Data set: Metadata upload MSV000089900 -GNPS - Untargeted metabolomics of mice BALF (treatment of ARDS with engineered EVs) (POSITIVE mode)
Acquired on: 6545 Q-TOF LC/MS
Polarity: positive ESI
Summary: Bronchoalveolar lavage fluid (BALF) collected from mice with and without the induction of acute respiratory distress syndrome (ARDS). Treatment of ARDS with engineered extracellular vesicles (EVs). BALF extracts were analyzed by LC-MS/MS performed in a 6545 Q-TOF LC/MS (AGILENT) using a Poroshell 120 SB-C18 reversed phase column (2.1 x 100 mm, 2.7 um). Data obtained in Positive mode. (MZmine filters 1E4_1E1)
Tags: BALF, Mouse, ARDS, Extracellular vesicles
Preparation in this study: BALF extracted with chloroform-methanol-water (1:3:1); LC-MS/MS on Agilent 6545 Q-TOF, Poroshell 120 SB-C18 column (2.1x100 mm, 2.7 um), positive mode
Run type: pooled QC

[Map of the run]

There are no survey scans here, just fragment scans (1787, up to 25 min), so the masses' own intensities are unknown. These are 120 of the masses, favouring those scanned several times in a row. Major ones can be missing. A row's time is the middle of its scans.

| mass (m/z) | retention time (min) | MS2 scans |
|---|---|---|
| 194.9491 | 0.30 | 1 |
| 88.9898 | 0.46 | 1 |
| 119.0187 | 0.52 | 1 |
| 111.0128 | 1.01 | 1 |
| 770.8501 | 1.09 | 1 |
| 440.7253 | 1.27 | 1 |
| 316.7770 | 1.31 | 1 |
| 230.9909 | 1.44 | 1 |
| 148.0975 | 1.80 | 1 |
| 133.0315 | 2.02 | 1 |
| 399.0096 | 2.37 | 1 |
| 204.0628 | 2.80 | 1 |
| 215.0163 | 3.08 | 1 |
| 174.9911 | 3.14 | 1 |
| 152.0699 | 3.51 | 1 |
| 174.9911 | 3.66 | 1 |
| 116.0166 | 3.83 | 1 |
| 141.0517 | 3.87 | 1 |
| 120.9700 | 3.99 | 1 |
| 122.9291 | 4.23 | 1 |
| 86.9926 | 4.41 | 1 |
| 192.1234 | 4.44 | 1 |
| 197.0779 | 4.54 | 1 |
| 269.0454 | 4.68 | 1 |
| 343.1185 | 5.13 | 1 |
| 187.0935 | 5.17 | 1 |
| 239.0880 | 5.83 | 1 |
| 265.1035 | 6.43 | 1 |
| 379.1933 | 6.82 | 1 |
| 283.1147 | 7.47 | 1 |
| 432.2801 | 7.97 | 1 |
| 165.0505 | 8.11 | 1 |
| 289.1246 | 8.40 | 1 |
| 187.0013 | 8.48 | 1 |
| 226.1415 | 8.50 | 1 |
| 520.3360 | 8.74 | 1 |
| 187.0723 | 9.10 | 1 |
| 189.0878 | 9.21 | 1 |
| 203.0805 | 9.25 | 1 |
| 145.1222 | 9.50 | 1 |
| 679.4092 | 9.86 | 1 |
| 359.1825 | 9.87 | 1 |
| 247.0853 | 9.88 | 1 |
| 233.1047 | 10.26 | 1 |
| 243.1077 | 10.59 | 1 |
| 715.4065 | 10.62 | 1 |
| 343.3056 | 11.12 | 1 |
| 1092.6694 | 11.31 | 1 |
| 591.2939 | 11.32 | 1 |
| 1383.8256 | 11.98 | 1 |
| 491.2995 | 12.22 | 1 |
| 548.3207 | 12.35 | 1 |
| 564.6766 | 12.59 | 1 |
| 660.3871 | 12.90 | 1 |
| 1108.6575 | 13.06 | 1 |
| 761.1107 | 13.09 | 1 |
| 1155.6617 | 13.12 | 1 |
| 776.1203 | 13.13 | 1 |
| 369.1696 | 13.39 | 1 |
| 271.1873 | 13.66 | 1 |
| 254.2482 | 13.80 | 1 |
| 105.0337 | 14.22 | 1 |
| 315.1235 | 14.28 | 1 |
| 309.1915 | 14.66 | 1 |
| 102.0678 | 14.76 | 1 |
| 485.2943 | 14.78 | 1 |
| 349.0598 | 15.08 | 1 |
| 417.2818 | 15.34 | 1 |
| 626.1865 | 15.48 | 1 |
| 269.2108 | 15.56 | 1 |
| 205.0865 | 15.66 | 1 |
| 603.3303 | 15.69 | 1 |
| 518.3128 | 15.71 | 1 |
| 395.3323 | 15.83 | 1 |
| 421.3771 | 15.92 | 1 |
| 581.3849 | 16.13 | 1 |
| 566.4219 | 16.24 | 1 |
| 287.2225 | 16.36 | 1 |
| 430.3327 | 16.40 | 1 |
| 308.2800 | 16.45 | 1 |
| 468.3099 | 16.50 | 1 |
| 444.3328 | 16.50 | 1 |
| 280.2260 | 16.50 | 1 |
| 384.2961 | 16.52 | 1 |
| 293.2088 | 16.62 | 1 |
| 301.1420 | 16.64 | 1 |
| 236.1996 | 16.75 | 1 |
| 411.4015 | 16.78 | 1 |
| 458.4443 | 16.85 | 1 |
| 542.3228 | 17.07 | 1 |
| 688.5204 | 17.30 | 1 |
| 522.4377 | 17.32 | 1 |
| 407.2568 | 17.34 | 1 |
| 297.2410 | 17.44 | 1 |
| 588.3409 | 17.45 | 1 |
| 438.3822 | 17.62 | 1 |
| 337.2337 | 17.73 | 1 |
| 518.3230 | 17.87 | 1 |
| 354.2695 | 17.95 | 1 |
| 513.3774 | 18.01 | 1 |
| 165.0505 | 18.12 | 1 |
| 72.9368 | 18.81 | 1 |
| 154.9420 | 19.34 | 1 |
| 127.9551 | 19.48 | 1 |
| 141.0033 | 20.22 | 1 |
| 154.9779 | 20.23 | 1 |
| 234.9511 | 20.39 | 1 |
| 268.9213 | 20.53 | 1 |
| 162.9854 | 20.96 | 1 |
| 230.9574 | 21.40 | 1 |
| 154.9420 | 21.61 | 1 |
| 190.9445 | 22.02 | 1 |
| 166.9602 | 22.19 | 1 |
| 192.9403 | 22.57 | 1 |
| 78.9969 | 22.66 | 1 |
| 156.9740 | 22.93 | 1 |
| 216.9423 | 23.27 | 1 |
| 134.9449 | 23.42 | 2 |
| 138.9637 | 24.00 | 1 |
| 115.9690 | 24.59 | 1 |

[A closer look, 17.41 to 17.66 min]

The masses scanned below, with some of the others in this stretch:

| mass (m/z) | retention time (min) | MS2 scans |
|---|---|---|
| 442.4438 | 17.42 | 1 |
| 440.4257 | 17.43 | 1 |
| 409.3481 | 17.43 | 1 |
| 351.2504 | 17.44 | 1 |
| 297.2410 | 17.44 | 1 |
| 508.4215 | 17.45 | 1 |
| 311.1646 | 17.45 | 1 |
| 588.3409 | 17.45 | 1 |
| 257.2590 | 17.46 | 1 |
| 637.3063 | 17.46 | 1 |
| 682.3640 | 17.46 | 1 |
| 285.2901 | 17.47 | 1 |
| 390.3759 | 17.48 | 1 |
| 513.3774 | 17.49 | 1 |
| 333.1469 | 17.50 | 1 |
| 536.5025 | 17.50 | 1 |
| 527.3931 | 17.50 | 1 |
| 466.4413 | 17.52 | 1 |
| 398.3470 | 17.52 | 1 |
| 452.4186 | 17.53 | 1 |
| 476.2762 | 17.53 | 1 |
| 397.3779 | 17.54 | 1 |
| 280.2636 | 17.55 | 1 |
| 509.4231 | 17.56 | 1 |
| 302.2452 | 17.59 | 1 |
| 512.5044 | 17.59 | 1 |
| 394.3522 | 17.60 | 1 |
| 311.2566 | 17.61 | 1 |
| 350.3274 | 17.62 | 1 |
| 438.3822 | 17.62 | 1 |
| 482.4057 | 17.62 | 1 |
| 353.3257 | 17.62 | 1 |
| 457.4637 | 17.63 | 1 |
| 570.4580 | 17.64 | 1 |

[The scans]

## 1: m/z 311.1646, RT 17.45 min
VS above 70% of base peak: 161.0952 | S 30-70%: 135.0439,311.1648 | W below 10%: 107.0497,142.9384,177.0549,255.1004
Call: [M+H]+, C20H22O3, COc1ccc(C(=O)CC(=O)c2ccc(C(C)(C)C)cc2)cc1, Avobenzone [level 2] Stereochemistry is not determined. Compound class: Phenylpropanoids and polyketides > Linear 1,3-diarylpropanoids.
Peaks:
  m/z 135.0439 C8H7O2+ methylenedioxybenzyl or methoxybenzoyl
  m/z 161.0952 C11H13O+ (*C(=O)c1ccc(C(C)(C)C)cc1)
  m/z 177.0549 C10H9O3+ (*C(=O)CC(=O)c1ccc(OC)cc1)
  m/z 255.1004 C16H15O3+ (*c1ccc(C(=O)CC(=O)c2ccc(OC)cc2)cc1)
  m/z 311.1648 precursor

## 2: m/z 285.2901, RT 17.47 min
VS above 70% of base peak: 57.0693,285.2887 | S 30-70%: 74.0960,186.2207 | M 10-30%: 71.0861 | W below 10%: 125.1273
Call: C17H37N2O+; most likely C17H36N2O as [M+H]+. No structure assigned. Class: Organic carbonic acids and derivatives.
Structure candidates for C17H36N2O [M+H]+, most likely first:
  1-butyl-3-dodecylurea, CCCCCCCCCCCCNC(=O)NCCCC, p=0.19
  not listed, p=0.81
Peaks:
  m/z 57.0693 C4H9+
  m/z 71.0861 C5H11+
  m/z 74.0960 C4H12N+
  m/z 186.2207 C12H28N+
  m/z 285.2887 precursor

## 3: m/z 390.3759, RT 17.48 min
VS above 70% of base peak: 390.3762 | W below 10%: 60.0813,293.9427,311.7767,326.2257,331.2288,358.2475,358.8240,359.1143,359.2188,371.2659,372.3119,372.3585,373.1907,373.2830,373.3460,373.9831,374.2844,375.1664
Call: Losses from the precursor: NH3 to 373.3460.

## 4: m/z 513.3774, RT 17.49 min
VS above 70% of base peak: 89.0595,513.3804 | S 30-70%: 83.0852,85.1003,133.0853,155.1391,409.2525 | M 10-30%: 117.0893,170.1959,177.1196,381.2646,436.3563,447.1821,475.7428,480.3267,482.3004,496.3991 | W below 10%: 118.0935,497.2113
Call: Unknown.

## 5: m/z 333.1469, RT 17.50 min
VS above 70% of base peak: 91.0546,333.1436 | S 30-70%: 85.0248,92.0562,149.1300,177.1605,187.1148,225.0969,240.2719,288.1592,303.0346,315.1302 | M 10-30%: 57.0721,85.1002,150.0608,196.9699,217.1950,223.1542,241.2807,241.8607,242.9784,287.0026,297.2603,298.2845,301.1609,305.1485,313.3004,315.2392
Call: Comes out with scan 1, and the two masses fit one molecule, C20H22O3, as [M+H]+ there and [M+Na]+ here. So this ion is probably C20H22NaO3+.

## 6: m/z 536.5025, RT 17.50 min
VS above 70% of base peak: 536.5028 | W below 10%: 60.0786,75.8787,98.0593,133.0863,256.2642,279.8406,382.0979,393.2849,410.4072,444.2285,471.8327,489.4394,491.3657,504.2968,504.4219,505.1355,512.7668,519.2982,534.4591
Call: Ion formula probably C34H66NO3+. This scan alone may not settle the call.

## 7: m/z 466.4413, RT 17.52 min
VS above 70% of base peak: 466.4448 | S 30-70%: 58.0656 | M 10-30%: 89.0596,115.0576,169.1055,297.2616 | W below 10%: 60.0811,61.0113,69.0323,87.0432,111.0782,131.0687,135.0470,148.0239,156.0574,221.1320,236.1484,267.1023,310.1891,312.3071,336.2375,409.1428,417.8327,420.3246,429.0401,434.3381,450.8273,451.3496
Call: Not annotated.

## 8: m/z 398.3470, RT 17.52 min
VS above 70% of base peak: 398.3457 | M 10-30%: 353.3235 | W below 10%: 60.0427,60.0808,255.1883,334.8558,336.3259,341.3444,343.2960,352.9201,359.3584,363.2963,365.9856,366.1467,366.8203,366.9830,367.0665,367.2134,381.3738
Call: Losses from the precursor: CH3NO to 353.3235.

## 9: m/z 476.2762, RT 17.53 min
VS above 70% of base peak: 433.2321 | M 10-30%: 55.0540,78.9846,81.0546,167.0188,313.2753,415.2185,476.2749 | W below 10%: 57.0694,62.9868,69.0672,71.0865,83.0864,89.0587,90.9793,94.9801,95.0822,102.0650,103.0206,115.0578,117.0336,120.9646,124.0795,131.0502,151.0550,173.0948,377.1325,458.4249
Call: Tentatively the lipid LPE 16:0 (C21H44NO7P, [M+Na]+).
Peaks:
  m/z 55.0540 C4H7+
  m/z 57.0694 C4H9+
  m/z 71.0865 C5H11+
  m/z 83.0864 C6H11+
  m/z 89.0587 C4H9O2+
  m/z 117.0336 C8H5O+
  m/z 131.0502 C9H7O+
  m/z 151.0550 C12H7+
  m/z 173.0948 C12H13O+
  m/z 313.2753 C19H37O3+
  m/z 415.2185 C19H37NaO6P+
  m/z 433.2321 C19H39NaO7P+
  m/z 476.2749 precursor

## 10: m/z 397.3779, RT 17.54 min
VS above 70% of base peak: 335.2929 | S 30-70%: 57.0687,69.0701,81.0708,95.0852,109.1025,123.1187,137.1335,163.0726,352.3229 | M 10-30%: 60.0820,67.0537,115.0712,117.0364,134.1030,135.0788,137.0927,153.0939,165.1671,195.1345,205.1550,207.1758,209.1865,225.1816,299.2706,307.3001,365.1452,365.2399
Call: Not annotated.

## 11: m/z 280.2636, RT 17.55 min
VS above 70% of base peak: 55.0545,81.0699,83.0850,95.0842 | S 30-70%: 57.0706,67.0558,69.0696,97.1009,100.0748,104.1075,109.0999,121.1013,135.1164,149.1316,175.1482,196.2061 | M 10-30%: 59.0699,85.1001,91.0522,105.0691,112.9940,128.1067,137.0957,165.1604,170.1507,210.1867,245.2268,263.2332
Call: Tentatively the lipid FA 18:2 amide (C18H33NO, [M+H]+).
Peaks:
  m/z 55.0545 C4H7+
  m/z 57.0706 C4H9+
  m/z 69.0696 C5H9+
  m/z 81.0699 C6H9+
  m/z 83.0850 C6H11+
  m/z 85.1001 C6H13+
  m/z 95.0842 C7H11+
  m/z 97.1009 C7H13+
  m/z 100.0748 C5H10NO+
  m/z 104.1075 C5H14NO+
  m/z 105.0691 C8H9+
  m/z 109.0999 C8H13+
  m/z 121.1013 C9H13+
  m/z 128.1067 C7H14NO+
  m/z 135.1164 C10H15+
  m/z 137.0957 C9H13O+
  m/z 149.1316 C11H17+
  m/z 196.2061 C13H26N+
  m/z 245.2268 C18H29+

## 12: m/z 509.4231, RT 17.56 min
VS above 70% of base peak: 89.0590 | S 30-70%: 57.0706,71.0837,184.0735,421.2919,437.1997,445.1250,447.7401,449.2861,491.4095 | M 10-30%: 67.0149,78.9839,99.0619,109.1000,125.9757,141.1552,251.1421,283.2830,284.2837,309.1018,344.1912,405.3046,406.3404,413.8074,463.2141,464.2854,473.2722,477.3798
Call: Losses from the precursor: H2O to 491.4095.

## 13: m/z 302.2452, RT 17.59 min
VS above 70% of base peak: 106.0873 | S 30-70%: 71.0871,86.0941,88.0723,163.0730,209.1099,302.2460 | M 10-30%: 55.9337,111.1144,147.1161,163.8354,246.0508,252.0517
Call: Elutes with scan 11, and together they fit one molecule, C18H33NO, as [M+H]+ there and [M+Na]+ here. The ion is then C18H33NNaO+.

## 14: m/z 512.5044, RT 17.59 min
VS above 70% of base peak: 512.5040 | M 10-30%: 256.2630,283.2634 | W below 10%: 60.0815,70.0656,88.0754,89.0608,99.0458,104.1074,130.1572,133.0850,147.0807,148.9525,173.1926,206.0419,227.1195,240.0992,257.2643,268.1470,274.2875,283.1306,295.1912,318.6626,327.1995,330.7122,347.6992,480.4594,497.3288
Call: Ion formula probably C32H66NO3+.
Peaks:
  m/z 60.0815 C3H10N+
  m/z 70.0656 C4H8N+
  m/z 88.0754 C4H10NO+
  m/z 104.1074 C5H14NO+
  m/z 256.2630 C16H34NO+
  m/z 283.2634 C18H35O2+
  m/z 512.5040 precursor

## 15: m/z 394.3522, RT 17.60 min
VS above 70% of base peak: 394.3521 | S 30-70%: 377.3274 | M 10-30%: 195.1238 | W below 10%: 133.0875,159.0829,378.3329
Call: C21H48NO5+; most likely C21H44O5 as [M+NH4]+. No structure assigned. Class: Organooxygen compounds.
Structure candidates for C21H44O5 [M+NH4]+, most likely first:
  2-[2-[2-(2-tridecoxyethoxy)ethoxy]ethoxy]ethanol, CCCCCCCCCCCCCOCCOCCOCCOCCO, p=0.25
  2-[2-[2-[2-(11-methyldodecoxy)ethoxy]ethoxy]ethoxy]ethanol, CC(C)CCCCCCCCCCOCCOCCOCCOCCO, p=0.03
  not listed, p=0.72
Peaks:
  m/z 195.1238 C8H19O5+
  m/z 377.3274 C21H45O5+
  m/z 394.3521 precursor

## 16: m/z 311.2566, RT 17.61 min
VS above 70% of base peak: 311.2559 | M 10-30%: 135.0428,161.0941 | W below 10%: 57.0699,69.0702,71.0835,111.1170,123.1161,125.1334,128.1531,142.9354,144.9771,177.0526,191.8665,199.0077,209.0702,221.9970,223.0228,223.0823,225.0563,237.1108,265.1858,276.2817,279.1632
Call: Not annotated.

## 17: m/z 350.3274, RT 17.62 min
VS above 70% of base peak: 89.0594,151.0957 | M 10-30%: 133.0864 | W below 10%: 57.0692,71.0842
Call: C19H44NO4+; most likely C19H40O4 as [M+NH4]+. No structure assigned. Class: Organooxygen compounds.
Structure candidates for C19H40O4 [M+NH4]+, most likely first:
  2-[2-(2-tridecoxyethoxy)ethoxy]ethanol, CCCCCCCCCCCCCOCCOCCOCCO, p=0.50
  2-[2-(2-tridecan-2-yloxyethoxy)ethoxy]ethanol, CCCCCCCCCCCC(C)OCCOCCOCCO, p=0.09
  not listed, p=0.41
Peaks:
  m/z 57.0692 C4H9+
  m/z 71.0842 C5H11+
  m/z 151.0957 C6H15O4+

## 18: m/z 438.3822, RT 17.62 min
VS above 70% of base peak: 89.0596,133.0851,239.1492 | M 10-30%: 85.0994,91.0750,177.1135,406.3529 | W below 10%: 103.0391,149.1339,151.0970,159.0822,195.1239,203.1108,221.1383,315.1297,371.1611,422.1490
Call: C23H52NO6+; most likely C23H48O6 as [M+NH4]+. No structure assigned. Class: Organooxygen compounds.
Structure candidates for C23H48O6 [M+NH4]+, most likely first:
  2-[2-[2-[2-(2-tridecoxyethoxy)ethoxy]ethoxy]ethoxy]ethanol, CCCCCCCCCCCCCOCCOCCOCCOCCOCCO, p=0.20
  CCCCCCCCCCCC(C)OCCOCCOCCOCCOCCO (in silico), p=0.11
  not listed, p=0.69
Peaks:
  m/z 91.0750 C4H11O2+
  m/z 103.0391 C4H7O3+
  m/z 151.0970 C6H15O4+
  m/z 239.1492 C10H23O6+
  m/z 406.3529 C22H48NO5+

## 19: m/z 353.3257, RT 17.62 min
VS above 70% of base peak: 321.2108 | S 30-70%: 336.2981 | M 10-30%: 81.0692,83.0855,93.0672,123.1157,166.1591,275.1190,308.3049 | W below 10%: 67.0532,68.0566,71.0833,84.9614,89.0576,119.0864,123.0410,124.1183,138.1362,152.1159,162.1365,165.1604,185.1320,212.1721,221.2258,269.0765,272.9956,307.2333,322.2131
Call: Losses from the precursor: NH3 to 336.2981, CH3NO to 308.3049.

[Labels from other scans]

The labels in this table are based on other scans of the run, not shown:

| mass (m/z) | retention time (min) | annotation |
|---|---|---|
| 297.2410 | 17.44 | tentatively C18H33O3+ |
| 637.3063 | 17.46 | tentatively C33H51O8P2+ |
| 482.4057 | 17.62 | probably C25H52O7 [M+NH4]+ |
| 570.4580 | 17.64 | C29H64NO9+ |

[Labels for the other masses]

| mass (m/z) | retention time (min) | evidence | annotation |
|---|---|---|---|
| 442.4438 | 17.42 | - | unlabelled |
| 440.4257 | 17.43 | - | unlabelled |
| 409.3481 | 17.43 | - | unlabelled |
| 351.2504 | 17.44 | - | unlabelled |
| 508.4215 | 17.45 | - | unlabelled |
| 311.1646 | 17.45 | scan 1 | putatively Avobenzone, C20H22O3 [M+H]+ |
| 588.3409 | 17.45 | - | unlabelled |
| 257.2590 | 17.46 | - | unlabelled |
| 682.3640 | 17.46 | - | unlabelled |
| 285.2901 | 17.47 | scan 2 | probably C17H36N2O [M+H]+ |
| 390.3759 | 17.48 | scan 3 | unlabelled |
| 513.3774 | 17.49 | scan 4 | unlabelled |
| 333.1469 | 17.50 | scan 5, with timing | probably [M+Na]+ of the molecule that gives 311.1646 (putatively Avobenzone) |
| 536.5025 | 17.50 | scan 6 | tentatively C34H66NO3+ |
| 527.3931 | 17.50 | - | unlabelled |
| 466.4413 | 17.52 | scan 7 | unlabelled |
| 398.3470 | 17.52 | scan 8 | unlabelled |
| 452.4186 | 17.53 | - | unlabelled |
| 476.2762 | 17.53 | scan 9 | tentatively LPE 16:0, C21H44NO7P [M+Na]+ |
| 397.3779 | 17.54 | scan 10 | unlabelled |
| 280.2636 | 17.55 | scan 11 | tentatively FA 18:2 amide, C18H33NO [M+H]+ |
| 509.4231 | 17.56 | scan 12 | unlabelled |
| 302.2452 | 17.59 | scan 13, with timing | probably [M+Na]+ of the molecule that gives 280.2636 (tentatively FA 18:2 amide) |
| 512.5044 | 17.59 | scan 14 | tentatively C32H66NO3+ |
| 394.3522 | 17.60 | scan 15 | probably C21H44O5 [M+NH4]+ |
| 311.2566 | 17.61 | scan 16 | unlabelled |
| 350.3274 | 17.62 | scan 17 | probably C19H40O4 [M+NH4]+ |
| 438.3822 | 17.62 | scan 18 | probably C23H48O6 [M+NH4]+ |
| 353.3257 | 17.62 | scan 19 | unlabelled |
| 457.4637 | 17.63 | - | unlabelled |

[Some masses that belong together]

- At 17.45 min, 2 masses probably come from one molecule, putatively Avobenzone (C20H22O3): 311.1646 [M+H]+ and 333.1469 [M+Na]+.
- At 17.55 min, 2 masses probably come from one molecule, tentatively FA 18:2 amide (C18H33NO): 280.2636 [M+H]+ and 302.2452 [M+Na]+.